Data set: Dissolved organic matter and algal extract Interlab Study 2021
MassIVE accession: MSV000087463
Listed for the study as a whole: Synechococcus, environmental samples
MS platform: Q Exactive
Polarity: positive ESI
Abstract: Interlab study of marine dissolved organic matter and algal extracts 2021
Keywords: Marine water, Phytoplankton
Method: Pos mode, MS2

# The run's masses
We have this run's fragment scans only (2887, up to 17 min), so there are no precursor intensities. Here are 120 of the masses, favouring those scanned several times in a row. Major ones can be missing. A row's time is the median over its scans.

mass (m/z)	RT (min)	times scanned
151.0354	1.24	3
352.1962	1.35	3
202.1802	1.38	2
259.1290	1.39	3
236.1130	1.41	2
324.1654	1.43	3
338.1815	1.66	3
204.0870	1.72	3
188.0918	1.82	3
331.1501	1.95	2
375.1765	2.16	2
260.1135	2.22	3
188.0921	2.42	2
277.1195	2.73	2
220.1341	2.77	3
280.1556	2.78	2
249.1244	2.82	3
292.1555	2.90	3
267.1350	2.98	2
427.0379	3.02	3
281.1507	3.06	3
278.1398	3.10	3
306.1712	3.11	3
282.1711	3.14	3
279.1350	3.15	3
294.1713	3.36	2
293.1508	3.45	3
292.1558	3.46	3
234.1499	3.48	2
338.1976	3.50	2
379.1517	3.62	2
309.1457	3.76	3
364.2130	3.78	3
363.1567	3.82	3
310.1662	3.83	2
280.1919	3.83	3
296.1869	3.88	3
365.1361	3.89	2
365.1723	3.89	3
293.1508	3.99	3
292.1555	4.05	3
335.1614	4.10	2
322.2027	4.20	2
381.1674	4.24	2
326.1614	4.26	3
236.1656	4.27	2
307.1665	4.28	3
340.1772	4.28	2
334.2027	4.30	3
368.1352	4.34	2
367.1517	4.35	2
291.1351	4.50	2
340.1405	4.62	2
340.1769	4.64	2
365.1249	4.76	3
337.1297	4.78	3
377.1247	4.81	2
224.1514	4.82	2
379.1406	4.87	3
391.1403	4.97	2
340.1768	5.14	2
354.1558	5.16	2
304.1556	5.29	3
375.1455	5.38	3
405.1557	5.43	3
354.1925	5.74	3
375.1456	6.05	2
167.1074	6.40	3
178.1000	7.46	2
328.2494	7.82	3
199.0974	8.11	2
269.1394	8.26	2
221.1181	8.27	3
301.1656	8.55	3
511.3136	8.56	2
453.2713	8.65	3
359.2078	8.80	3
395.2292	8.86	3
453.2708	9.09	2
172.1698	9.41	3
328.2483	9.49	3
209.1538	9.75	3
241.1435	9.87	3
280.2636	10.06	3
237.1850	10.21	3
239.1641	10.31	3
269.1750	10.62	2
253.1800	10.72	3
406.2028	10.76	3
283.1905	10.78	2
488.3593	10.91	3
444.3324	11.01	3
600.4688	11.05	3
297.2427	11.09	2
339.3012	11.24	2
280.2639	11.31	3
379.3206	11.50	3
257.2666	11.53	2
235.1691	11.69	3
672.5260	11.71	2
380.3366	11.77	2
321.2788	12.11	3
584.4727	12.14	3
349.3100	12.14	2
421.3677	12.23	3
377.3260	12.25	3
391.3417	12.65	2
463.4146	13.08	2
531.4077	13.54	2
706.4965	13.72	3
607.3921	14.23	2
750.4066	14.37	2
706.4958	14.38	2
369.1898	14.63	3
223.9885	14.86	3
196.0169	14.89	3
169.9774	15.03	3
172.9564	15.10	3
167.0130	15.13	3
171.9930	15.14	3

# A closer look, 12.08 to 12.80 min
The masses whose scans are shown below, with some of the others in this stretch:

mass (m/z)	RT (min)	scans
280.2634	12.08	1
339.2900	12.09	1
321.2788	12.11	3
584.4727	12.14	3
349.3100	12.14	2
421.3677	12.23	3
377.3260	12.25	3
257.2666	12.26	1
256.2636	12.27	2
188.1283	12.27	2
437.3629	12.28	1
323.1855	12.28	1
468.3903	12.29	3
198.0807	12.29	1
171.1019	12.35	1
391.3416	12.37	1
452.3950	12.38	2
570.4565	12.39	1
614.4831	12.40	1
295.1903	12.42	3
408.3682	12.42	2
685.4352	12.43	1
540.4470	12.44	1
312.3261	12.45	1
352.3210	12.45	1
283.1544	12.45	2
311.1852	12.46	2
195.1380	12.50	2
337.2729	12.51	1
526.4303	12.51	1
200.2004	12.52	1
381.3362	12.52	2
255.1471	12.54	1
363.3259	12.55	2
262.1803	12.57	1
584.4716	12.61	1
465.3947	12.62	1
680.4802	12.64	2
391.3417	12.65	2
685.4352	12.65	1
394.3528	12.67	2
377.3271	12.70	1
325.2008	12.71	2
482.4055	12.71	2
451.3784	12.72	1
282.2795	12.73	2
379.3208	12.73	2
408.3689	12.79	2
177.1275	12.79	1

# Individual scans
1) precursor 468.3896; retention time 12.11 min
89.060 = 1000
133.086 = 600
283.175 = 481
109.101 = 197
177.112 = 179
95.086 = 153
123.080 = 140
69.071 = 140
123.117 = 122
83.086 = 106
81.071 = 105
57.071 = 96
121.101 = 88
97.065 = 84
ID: Low-mass fragments fit 89.060 C4H9O2+, 83.086 C6H11+, 69.071 C5H9+, 57.071 C4H9+.

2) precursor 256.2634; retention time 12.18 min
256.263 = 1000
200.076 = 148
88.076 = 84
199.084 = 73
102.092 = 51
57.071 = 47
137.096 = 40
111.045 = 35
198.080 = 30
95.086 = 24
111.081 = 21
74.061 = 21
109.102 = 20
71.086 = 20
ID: Ion C16H34NO+, likely [M+H]+ of C16H33NO; structure open. A better scan would help confirm this.
Chance of each structure for C16H33NO [M+H]+: Palmitamide, CCCCCCCCCCCCCCCC(N)=O: 15%; none of these: 85%
Annotated peaks: 57.071 C4H9+; 71.086 C5H11+; 74.061 C3H8NO+; 88.076 C4H10NO+; 95.086 C7H11+; 102.092 C5H12NO+; 109.102 C8H13+; 111.081 C7H11O+; 256.263 C16H34NO+ (precursor)

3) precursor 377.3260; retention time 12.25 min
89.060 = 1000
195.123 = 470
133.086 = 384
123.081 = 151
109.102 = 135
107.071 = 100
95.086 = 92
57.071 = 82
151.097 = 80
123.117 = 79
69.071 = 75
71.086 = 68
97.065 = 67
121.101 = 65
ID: Tentatively 2-[2-[2-(2-tridecoxyethoxy)ethoxy]ethoxy]ethanol, CCCCCCCCCCCCCOCCOCCOCCOCCO or a related isomer (C21H44O5, [M+H]+). Likely class: Organooxygen compounds.
Annotated peaks: 57.071 C4H9+; 69.071 C5H9+; 71.086 C5H11+; 95.086 C7H11+; 97.065 C6H9O+; 107.071 C4H11O3+; 109.102 C8H13+; 123.117 C9H15+; 151.097 C6H15O4+; 195.123 C8H19O5+

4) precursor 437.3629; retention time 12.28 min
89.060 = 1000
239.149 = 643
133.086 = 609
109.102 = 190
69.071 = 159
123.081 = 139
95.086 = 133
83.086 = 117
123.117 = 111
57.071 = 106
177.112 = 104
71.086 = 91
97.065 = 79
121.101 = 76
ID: Low-mass fragments fit 89.060 C4H9O2+, 83.086 C6H11+, 71.086 C5H11+, 69.071 C5H9+, 57.071 C4H9+.

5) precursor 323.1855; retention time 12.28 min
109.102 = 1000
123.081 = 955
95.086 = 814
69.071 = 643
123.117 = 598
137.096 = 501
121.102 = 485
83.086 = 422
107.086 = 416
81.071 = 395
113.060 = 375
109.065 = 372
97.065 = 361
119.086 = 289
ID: Low-mass fragments fit 83.086 C6H11+, 69.071 C5H9+. Tentative formulas, best first: C18H27O5+ 0.48.

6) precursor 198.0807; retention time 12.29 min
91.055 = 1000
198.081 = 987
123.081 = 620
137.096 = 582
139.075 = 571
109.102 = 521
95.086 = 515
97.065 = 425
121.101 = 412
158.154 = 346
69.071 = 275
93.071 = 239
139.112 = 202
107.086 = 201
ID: Ion C7H12N5S+, likely [M+H]+ of C7H11N5S; structure open. A better scan would help confirm this.
Chance of each structure for C7H11N5S [M+H]+: 2-N-cyclopropyl-6-methylsulfanyl-1,3,5-triazine-2,4-diamine, CSc1nc(N)nc(NC2CC2)n1: 33%; 6-methylsulfanyl-2-N-prop-2-enyl-1,3,5-triazine-2,4-diamine, C=CCNc1nc(N)nc(SC)n1: 5%; none of these: 62%

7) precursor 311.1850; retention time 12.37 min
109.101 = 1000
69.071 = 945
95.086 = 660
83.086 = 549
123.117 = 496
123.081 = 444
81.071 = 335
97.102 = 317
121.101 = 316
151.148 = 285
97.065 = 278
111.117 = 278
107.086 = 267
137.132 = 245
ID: Tentative composition C17H27O5+. This ion alone may not settle the call.
Annotated peaks: 69.071 C5H9+; 81.071 C6H9+; 83.086 C6H11+; 95.086 C7H11+; 97.065 C6H9O+; 97.102 C7H13+; 107.086 C8H11+; 109.101 C8H13+; 111.117 C8H15+; 123.117 C9H15+; 137.132 C10H17+; 151.148 C11H19+

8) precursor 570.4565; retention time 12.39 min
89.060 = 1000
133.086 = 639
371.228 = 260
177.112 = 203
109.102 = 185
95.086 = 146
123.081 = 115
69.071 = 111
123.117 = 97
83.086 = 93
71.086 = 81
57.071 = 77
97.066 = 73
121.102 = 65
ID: Tentative composition C29H64NO9+. A better scan would help confirm this.
Chance of each structure for C29H60O9 [M+NH4]+: CCCCCCCCCCCCCOCCOCCOCCOCCOCCOCCOCCOCCO: 23%; CC(C)CCCCCCCCCCOCCOCCOCCOCCOCCOCCOCCOCCO: 4%; none of these: 73%
Annotated peaks: 57.071 C4H9+; 69.071 C5H9+; 71.086 C5H11+; 83.086 C6H11+; 89.060 C4H9O2+; 95.086 C7H11+; 97.066 C6H9O+; 109.102 C8H13+; 123.117 C9H15+; 177.112 C8H17O4+; 371.228 C16H35O9+

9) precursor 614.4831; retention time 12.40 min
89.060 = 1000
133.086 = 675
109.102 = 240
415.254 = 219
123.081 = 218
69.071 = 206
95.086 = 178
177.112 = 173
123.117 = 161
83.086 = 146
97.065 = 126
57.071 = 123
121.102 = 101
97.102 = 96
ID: Low-mass fragments fit 97.102 C7H13+, 89.060 C4H9O2+, 83.086 C6H11+, 69.071 C5H9+, 57.071 C4H9+. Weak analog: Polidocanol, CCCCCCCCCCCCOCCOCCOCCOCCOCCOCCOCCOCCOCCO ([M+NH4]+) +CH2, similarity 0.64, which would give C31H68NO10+.

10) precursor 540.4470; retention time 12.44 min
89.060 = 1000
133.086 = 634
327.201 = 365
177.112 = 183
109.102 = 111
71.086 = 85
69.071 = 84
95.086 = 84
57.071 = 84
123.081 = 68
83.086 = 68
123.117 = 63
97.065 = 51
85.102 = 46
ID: Tentative composition C28H62NO8+. A better scan would help confirm this.
Chance of each structure for C28H58O8 [M+NH4]+: CCCCCCCCCCCCCCOCCOCCOCCOCCOCCOCCOCCO: 24%; none of these: 76%
Annotated peaks: 57.071 C4H9+; 69.071 C5H9+; 71.086 C5H11+; 83.086 C6H11+; 85.102 C6H13+; 95.086 C7H11+; 97.065 C6H9O+; 109.102 C8H13+; 123.117 C9H15+; 327.201 C14H31O8+

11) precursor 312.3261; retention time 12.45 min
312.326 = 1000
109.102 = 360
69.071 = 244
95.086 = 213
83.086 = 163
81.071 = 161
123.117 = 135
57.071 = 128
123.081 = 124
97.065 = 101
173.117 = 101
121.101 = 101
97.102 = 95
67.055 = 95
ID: Tentative composition C20H42NO+. May be an in-source fragment.
Annotated peaks: 57.071 C4H9+; 67.055 C5H7+; 69.071 C5H9+; 81.071 C6H9+; 83.086 C6H11+; 95.086 C7H11+; 97.065 C6H9O+; 97.102 C7H13+; 109.102 C8H13+; 123.117 C9H15+; 312.326 C20H42NO+ (precursor)

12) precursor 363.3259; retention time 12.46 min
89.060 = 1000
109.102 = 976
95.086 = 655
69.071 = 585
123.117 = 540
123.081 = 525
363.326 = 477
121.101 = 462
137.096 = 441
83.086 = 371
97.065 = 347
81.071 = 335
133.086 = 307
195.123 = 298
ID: Tentative composition C24H43O2+. This ion alone may not settle the call.
Annotated peaks: 69.071 C5H9+; 81.071 C6H9+; 83.086 C6H11+; 95.086 C7H11+; 97.065 C6H9O+; 109.102 C8H13+; 123.117 C9H15+; 363.326 C24H43O2+ (precursor)

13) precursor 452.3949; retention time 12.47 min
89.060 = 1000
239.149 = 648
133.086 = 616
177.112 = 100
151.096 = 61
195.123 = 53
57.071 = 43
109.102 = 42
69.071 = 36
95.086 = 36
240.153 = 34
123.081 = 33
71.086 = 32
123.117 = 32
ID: [M+NH4]+ of C24H50O6; probably CCCCCCCCCCCCCCOCCOCCOCCOCCOCCO or a near isomer. Likely class: Organooxygen compounds.
Annotated peaks: 57.071 C4H9+; 109.102 C8H13+; 151.096 C6H15O4+; 195.123 C8H19O5+; 239.149 C10H23O6+

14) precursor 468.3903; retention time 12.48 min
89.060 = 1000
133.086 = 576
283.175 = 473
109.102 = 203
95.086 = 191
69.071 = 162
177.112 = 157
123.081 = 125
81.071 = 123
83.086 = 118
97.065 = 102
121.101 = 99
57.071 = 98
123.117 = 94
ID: Low-mass fragments fit 89.060 C4H9O2+, 83.086 C6H11+, 81.071 C6H9+, 69.071 C5H9+, 57.071 C4H9+.

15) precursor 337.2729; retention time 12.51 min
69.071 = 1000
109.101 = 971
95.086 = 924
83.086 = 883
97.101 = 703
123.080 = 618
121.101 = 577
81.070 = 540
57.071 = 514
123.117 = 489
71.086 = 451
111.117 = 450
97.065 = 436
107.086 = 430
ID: Probably MG 18:2, C21H38O4, as [M+H-H2O]+.
Annotated peaks: 57.071 C4H9+; 69.071 C5H9+; 71.086 C5H11+; 81.070 C6H9+; 83.086 C6H11+; 95.086 C7H11+; 97.065 C6H9O+; 97.101 C7H13+; 107.086 C8H11+; 109.101 C8H13+; 111.117 C8H15+; 123.117 C9H15+

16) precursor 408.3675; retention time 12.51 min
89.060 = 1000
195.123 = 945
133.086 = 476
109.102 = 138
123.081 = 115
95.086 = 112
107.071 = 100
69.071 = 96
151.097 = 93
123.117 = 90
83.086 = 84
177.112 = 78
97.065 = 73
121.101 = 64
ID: Tentatively 2-[2-[2-(2-tetradecoxyethoxy)ethoxy]ethoxy]ethanol, CCCCCCCCCCCCCCOCCOCCOCCOCCO or a related isomer (C22H46O5, [M+NH4]+). Likely class: Organooxygen compounds.
Annotated peaks: 69.071 C5H9+; 83.086 C6H11+; 95.086 C7H11+; 97.065 C6H9O+; 107.071 C4H11O3+; 109.102 C8H13+; 123.117 C9H15+; 151.097 C6H15O4+; 195.123 C8H19O5+

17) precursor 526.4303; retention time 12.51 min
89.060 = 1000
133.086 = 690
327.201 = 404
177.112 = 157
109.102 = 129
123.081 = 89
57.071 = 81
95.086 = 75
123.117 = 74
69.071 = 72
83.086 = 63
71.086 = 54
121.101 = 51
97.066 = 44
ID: Ion C27H60NO8+, likely [M+NH4]+ of C27H56O8; structure open. Likely class: Organooxygen compounds. A better scan would help confirm this.
Chance of each structure for C27H56O8 [M+NH4]+: CCCCCCCCCCCCCOCCOCCOCCOCCOCCOCCOCCO: 17%; CCCCCCCCCCCC(C)OCCOCCOCCOCCOCCOCCOCCO (in silico): 9%; none of these: 74%
Annotated peaks: 57.071 C4H9+; 69.071 C5H9+; 71.086 C5H11+; 83.086 C6H11+; 95.086 C7H11+; 97.066 C6H9O+; 109.102 C8H13+; 123.117 C9H15+; 327.201 C14H31O8+

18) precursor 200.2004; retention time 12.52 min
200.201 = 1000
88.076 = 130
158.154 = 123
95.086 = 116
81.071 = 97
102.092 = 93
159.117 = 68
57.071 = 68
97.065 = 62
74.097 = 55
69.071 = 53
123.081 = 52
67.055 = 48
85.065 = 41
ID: Ion C12H26NO+, likely [M+H]+ of C12H25NO; structure open.
Annotated peaks: 57.071 C4H9+; 67.055 C5H7+; 69.071 C5H9+; 74.097 C4H12N+; 81.071 C6H9+; 85.065 C5H9O+; 88.076 C4H10NO+; 95.086 C7H11+; 97.065 C6H9O+; 102.092 C5H12NO+ (C7H14 lost); 158.154 C9H20NO+ (C3H6 lost); 200.201 C12H26NO+ (precursor)

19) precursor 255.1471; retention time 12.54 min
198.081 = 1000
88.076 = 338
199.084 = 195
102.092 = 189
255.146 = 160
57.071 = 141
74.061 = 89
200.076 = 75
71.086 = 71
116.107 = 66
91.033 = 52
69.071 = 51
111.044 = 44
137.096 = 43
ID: Low-mass fragments fit 88.076 C4H10NO+, 74.061 C3H8NO+, 71.086 C5H11+, 69.071 C5H9+, 57.071 C4H9+.

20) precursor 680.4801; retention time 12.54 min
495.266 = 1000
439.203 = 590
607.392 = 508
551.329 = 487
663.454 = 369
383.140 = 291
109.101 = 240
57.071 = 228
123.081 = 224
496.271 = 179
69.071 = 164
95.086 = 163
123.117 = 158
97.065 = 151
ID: [M+NH4]+ of C42H63O4P; best candidate, uncertain: Tris(2,4-di-tert-butylphenyl)phosphate, CC(C)(C)c1ccc(OP(=O)(Oc2ccc(C(C)(C)C)cc2C(C)(C)C)Oc2ccc(C(C)(C)C)cc2C(C)(C)C)c(C(C)(C)C)c1.
Chance of each structure for C42H63O4P [M+NH4]+: Tris(2,4-di-tert-butylphenyl)phosphate, CC(C)(C)c1ccc(OP(=O)(Oc2ccc(C(C)(C)C)cc2C(C)(C)C)Oc2ccc(C(C)(C)C)cc2C(C)(C)C)c(C(C)(C)C)c1: 63%; none of these: 37%
Annotated peaks: 57.071 C4H9+; 69.071 C5H9+; 95.086 C7H11+; 97.065 C6H9O+; 109.101 C8H13+; 123.117 C9H15+; 383.140 C22H24O4P+; 439.203 C26H32O4P+; 495.266 C30H40O4P+; 551.329 C34H48O4P+; 607.392 C38H56O4P+ (C4H11N lost); 663.454 C42H64O4P+ (NH3 lost)

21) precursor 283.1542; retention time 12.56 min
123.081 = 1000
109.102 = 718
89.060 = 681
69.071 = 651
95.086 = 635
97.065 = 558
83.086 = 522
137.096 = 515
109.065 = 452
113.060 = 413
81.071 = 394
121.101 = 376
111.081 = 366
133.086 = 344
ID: Ion C15H23O5+, likely [M+H]+ of C15H22O5; structure open.
Annotated peaks: 69.071 C5H9+; 81.071 C6H9+; 83.086 C6H11+; 89.060 C4H9O2+; 95.086 C7H11+; 97.065 C6H9O+; 109.065 C7H9O+; 109.102 C8H13+; 111.081 C7H11O+; 113.060 C6H9O2+

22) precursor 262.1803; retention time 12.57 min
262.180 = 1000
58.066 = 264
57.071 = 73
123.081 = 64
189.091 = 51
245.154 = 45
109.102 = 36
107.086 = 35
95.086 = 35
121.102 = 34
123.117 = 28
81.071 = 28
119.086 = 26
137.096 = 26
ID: Tentative composition C16H24NO2+.
Annotated peaks: 57.071 C4H9+; 58.066 C3H8N+; 81.071 C6H9+; 95.086 C7H11+; 107.086 C8H11+; 109.102 C8H13+; 119.086 C9H11+; 123.117 C9H15+; 189.091 C12H13O2+ (C4H11N lost); 245.154 C16H21O2+ (NH3 lost); 262.180 C16H24NO2+ (precursor)

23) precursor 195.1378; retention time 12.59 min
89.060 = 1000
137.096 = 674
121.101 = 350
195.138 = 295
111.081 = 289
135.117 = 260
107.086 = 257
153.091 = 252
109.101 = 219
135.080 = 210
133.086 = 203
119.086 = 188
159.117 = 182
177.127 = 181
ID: Ion C12H19O2+, likely [M+H]+ of C12H18O2; structure open.
Annotated peaks: 107.086 C8H11+ (C4H8O2 lost); 109.101 C8H13+ (C4H6O2 lost); 111.081 C7H11O+ (C5H8O lost); 119.086 C9H11+ (C3H8O2 lost); 135.080 C9H11O+ (C3H8O lost); 135.117 C10H15+ (C2H4O2 lost); 153.091 C9H13O2+ (C3H6 lost); 159.117 C12H15+ (2 H2O lost); 177.127 C12H17O+ (H2O lost); 195.138 C12H19O2+ (precursor)

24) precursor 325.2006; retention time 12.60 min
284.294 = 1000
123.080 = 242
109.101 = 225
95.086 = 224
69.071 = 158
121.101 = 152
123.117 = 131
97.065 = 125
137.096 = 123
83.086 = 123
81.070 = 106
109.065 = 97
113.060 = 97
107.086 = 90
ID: Low-mass fragments fit 83.086 C6H11+, 69.071 C5H9+.

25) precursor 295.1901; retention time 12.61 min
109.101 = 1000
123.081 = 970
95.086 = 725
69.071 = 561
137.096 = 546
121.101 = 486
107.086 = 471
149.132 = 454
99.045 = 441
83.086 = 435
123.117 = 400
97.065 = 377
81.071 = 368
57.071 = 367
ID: Ion C17H27O4+, likely [M+H]+ of C17H26O4; structure open.
Annotated peaks: 57.071 C4H9+; 69.071 C5H9+; 81.071 C6H9+; 83.086 C6H11+; 95.086 C7H11+; 97.065 C6H9O+; 99.045 C5H7O2+; 107.086 C8H11+; 109.101 C8H13+; 123.117 C9H15+; 149.132 C11H17+

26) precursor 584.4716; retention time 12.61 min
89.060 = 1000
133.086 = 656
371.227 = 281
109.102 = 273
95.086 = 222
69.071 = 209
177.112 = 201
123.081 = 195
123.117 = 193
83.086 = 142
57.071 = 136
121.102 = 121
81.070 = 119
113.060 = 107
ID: Low-mass fragments fit 89.060 C4H9O2+, 83.086 C6H11+, 69.071 C5H9+, 57.071 C4H9+.

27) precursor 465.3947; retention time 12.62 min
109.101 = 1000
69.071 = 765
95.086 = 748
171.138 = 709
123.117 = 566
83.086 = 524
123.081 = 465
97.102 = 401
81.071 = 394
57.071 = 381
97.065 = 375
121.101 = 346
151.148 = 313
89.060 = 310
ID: Tentative composition C29H53O4+.
Annotated peaks: 57.071 C4H9+; 69.071 C5H9+; 81.071 C6H9+; 83.086 C6H11+; 95.086 C7H11+; 97.065 C6H9O+; 97.102 C7H13+; 109.101 C8H13+; 123.117 C9H15+; 151.148 C11H19+; 171.138 C10H19O2+

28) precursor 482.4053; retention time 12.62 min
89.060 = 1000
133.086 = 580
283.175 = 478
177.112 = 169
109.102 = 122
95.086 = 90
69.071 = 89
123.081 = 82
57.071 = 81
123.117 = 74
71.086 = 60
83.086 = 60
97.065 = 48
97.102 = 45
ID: Ion C25H56NO7+, likely [M+NH4]+ of C25H52O7; structure open.
Chance of each structure for C25H52O7 [M+NH4]+: CCCCCCCCCCCCCOCCOCCOCCOCCOCCOCCO: 13%; CCCCCCCCCCCC(C)OCCOCCOCCOCCOCCOCCO (in silico): 7%; none of these: 80%
Annotated peaks: 57.071 C4H9+; 69.071 C5H9+; 71.086 C5H11+; 83.086 C6H11+; 95.086 C7H11+; 97.065 C6H9O+; 97.102 C7H13+; 109.102 C8H13+; 123.117 C9H15+; 283.175 C12H27O7+

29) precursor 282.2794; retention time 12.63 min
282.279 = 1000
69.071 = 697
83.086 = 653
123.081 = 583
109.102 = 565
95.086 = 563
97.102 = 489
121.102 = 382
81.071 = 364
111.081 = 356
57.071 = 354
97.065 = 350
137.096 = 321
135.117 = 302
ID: Tentatively the lipid FA 18:1 amide (C18H35NO, [M+H]+).
Annotated peaks: 57.071 C4H9+; 69.071 C5H9+; 81.071 C6H9+; 83.086 C6H11+; 95.086 C7H11+; 97.065 C6H9O+; 97.102 C7H13+; 109.102 C8H13+; 111.081 C7H11O+; 135.117 C10H15+; 282.279 C18H36NO+ (precursor)

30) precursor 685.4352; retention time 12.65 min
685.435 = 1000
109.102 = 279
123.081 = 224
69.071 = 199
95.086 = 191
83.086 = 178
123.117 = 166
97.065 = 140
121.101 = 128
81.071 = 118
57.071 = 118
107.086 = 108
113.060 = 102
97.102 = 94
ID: [M+Na]+ of C42H63O4P, probably Tris(2,4-di-tert-butylphenyl)phosphate, CC(C)(C)c1ccc(OP(=O)(Oc2ccc(C(C)(C)C)cc2C(C)(C)C)Oc2ccc(C(C)(C)C)cc2C(C)(C)C)c(C(C)(C)C)c1. Likely class: Organic phosphoric acids and derivatives. This ion alone may not settle the call.
Annotated peaks: 57.071 C4H9+ (piece *C(C)(C)C); 69.071 C5H9+; 81.071 C6H9+; 83.086 C6H11+; 95.086 C7H11+; 97.065 C6H9O+; 97.102 C7H13+; 107.086 C8H11+; 109.102 C8H13+; 123.117 C9H15+; 685.435 C42H63NaO4P+ (precursor)

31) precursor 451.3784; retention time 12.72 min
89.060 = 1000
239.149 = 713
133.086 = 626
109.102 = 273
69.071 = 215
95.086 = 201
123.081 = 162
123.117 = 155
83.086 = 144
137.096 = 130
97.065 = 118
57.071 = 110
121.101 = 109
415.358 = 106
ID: Precursor loses 2 H2O to 415.358. Low-mass fragments fit 89.060 C4H9O2+, 83.086 C6H11+, 69.071 C5H9+, 57.071 C4H9+.

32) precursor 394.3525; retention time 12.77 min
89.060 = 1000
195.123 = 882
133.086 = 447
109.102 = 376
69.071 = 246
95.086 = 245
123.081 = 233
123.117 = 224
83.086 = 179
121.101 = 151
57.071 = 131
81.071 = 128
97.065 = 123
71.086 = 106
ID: Ion C21H48NO5+, likely [M+NH4]+ of C21H44O5; structure open. Likely class: Organooxygen compounds. A better scan would help confirm this.
Chance of each structure for C21H44O5 [M+NH4]+: 2-[2-[2-(2-tridecoxyethoxy)ethoxy]ethoxy]ethanol, CCCCCCCCCCCCCOCCOCCOCCOCCO: 10%; 2-[2-[2-(2-tridecan-7-yloxyethoxy)ethoxy]ethoxy]ethanol, CCCCCCC(CCCCCC)OCCOCCOCCOCCO: 5%; CCCCCCCCCCCC(C)OCCOCCOCCOCCO (in silico): 4%; none of these: 81%
Annotated peaks: 57.071 C4H9+; 69.071 C5H9+; 71.086 C5H11+; 81.071 C6H9+; 83.086 C6H11+; 95.086 C7H11+; 97.065 C6H9O+; 109.102 C8H13+; 123.117 C9H15+; 195.123 C8H19O5+

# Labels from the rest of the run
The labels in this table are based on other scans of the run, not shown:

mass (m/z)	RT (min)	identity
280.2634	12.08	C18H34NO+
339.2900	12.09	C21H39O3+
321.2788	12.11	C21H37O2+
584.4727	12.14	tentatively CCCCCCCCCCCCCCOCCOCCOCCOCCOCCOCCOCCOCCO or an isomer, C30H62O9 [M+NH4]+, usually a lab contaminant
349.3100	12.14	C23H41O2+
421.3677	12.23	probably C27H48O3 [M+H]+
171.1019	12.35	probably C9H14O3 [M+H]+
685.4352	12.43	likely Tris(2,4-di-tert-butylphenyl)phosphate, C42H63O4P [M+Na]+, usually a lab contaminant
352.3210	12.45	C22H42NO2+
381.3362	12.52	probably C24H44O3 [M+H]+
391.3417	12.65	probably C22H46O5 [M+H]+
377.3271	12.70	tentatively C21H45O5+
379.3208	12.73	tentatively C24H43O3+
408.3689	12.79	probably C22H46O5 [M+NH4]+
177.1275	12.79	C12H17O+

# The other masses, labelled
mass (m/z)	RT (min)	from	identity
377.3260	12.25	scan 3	tentatively 2-[2-[2-(2-tridecoxyethoxy)ethoxy]ethoxy]ethanol or an isomer, C21H44O5 [M+H]+, usually a lab contaminant
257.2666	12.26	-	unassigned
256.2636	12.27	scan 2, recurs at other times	probably C16H33NO [M+H]+ (perhaps background, or a peak's tail)
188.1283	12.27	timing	probably [M+NH4]+ of the molecule that gives 171.1019 (C9H14O3)
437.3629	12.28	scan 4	unassigned
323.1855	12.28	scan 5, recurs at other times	unassigned (perhaps background, or a peak's tail)
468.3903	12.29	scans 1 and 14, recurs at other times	unassigned (perhaps background, or a peak's tail)
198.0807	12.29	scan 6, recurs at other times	probably C7H11N5S [M+H]+ (perhaps background, or a peak's tail)
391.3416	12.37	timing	probably [M+H]+ of the molecule that gives 408.3682 (C22H46O5), usually a lab contaminant
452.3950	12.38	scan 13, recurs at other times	likely CCCCCCCCCCCCCCOCCOCCOCCOCCOCCO or an isomer, C24H50O6 [M+NH4]+, usually a lab contaminant (perhaps background, or a peak's tail)
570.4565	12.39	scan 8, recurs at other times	tentatively C29H64NO9+ (perhaps background, or a peak's tail)
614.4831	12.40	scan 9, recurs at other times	unassigned (perhaps background, or a peak's tail)
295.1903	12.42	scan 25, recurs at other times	probably C17H26O4 [M+H]+ (perhaps background, or a peak's tail)
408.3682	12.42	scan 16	tentatively 2-[2-[2-(2-tetradecoxyethoxy)ethoxy]ethoxy]ethanol or an isomer, C22H46O5 [M+NH4]+, usually a lab contaminant
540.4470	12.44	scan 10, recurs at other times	tentatively C28H62NO8+ (perhaps background, or a peak's tail)
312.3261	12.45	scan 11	tentatively C20H42NO+
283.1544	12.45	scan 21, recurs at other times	probably C15H22O5 [M+H]+ (perhaps background, or a peak's tail)
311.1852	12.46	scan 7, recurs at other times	tentatively C17H27O5+ (perhaps background, or a peak's tail)
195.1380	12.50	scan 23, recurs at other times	probably C12H18O2 [M+H]+ (perhaps background, or a peak's tail)
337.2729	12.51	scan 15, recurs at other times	likely MG 18:2, C21H38O4 [M+H-H2O]+ (perhaps background, or a peak's tail)
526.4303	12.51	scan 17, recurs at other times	probably C27H56O8 [M+NH4]+ (perhaps background, or a peak's tail)
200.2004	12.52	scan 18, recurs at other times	probably C12H25NO [M+H]+ (perhaps background, or a peak's tail)
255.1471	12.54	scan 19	unassigned
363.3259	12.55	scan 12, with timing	probably [M+H-H2O]+ of the molecule that gives 381.3362 (C24H44O3)
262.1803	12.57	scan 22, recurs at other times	tentatively C16H24NO2+ (perhaps background, or a peak's tail)
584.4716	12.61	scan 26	unassigned
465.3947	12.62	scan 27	tentatively C29H53O4+
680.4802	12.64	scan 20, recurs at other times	tentatively Tris(2,4-di-tert-butylphenyl)phosphate, C42H63O4P [M+NH4]+, usually a lab contaminant (perhaps background, or a peak's tail)
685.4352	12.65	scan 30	likely Tris(2,4-di-tert-butylphenyl)phosphate, C42H63O4P [M+Na]+, usually a lab contaminant
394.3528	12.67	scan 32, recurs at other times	probably C21H44O5 [M+NH4]+ (perhaps background, or a peak's tail)
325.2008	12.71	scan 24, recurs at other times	unassigned (perhaps background, or a peak's tail)
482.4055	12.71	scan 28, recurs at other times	probably C25H52O7 [M+NH4]+ (perhaps background, or a peak's tail)
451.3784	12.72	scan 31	unassigned
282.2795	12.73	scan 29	tentatively FA 18:1 amide, C18H35NO [M+H]+, usually a lab contaminant

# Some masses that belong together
- At 12.35 min, 2 masses probably come from one molecule, C9H14O3: 171.1019 [M+H]+ and 188.1283 [M+NH4]+.
- At 12.42 min, 2 masses probably come from one molecule, tentatively 2-[2-[2-(2-tetradecoxyethoxy)ethoxy]ethoxy]ethanol or an isomer (C22H46O5), usually a lab contaminant: 408.3682 [M+NH4]+ and 391.3416 [M+H]+.
- At 12.52 min, 2 masses probably come from one molecule, C24H44O3: 381.3362 [M+H]+ and 363.3259 [M+H-H2O]+.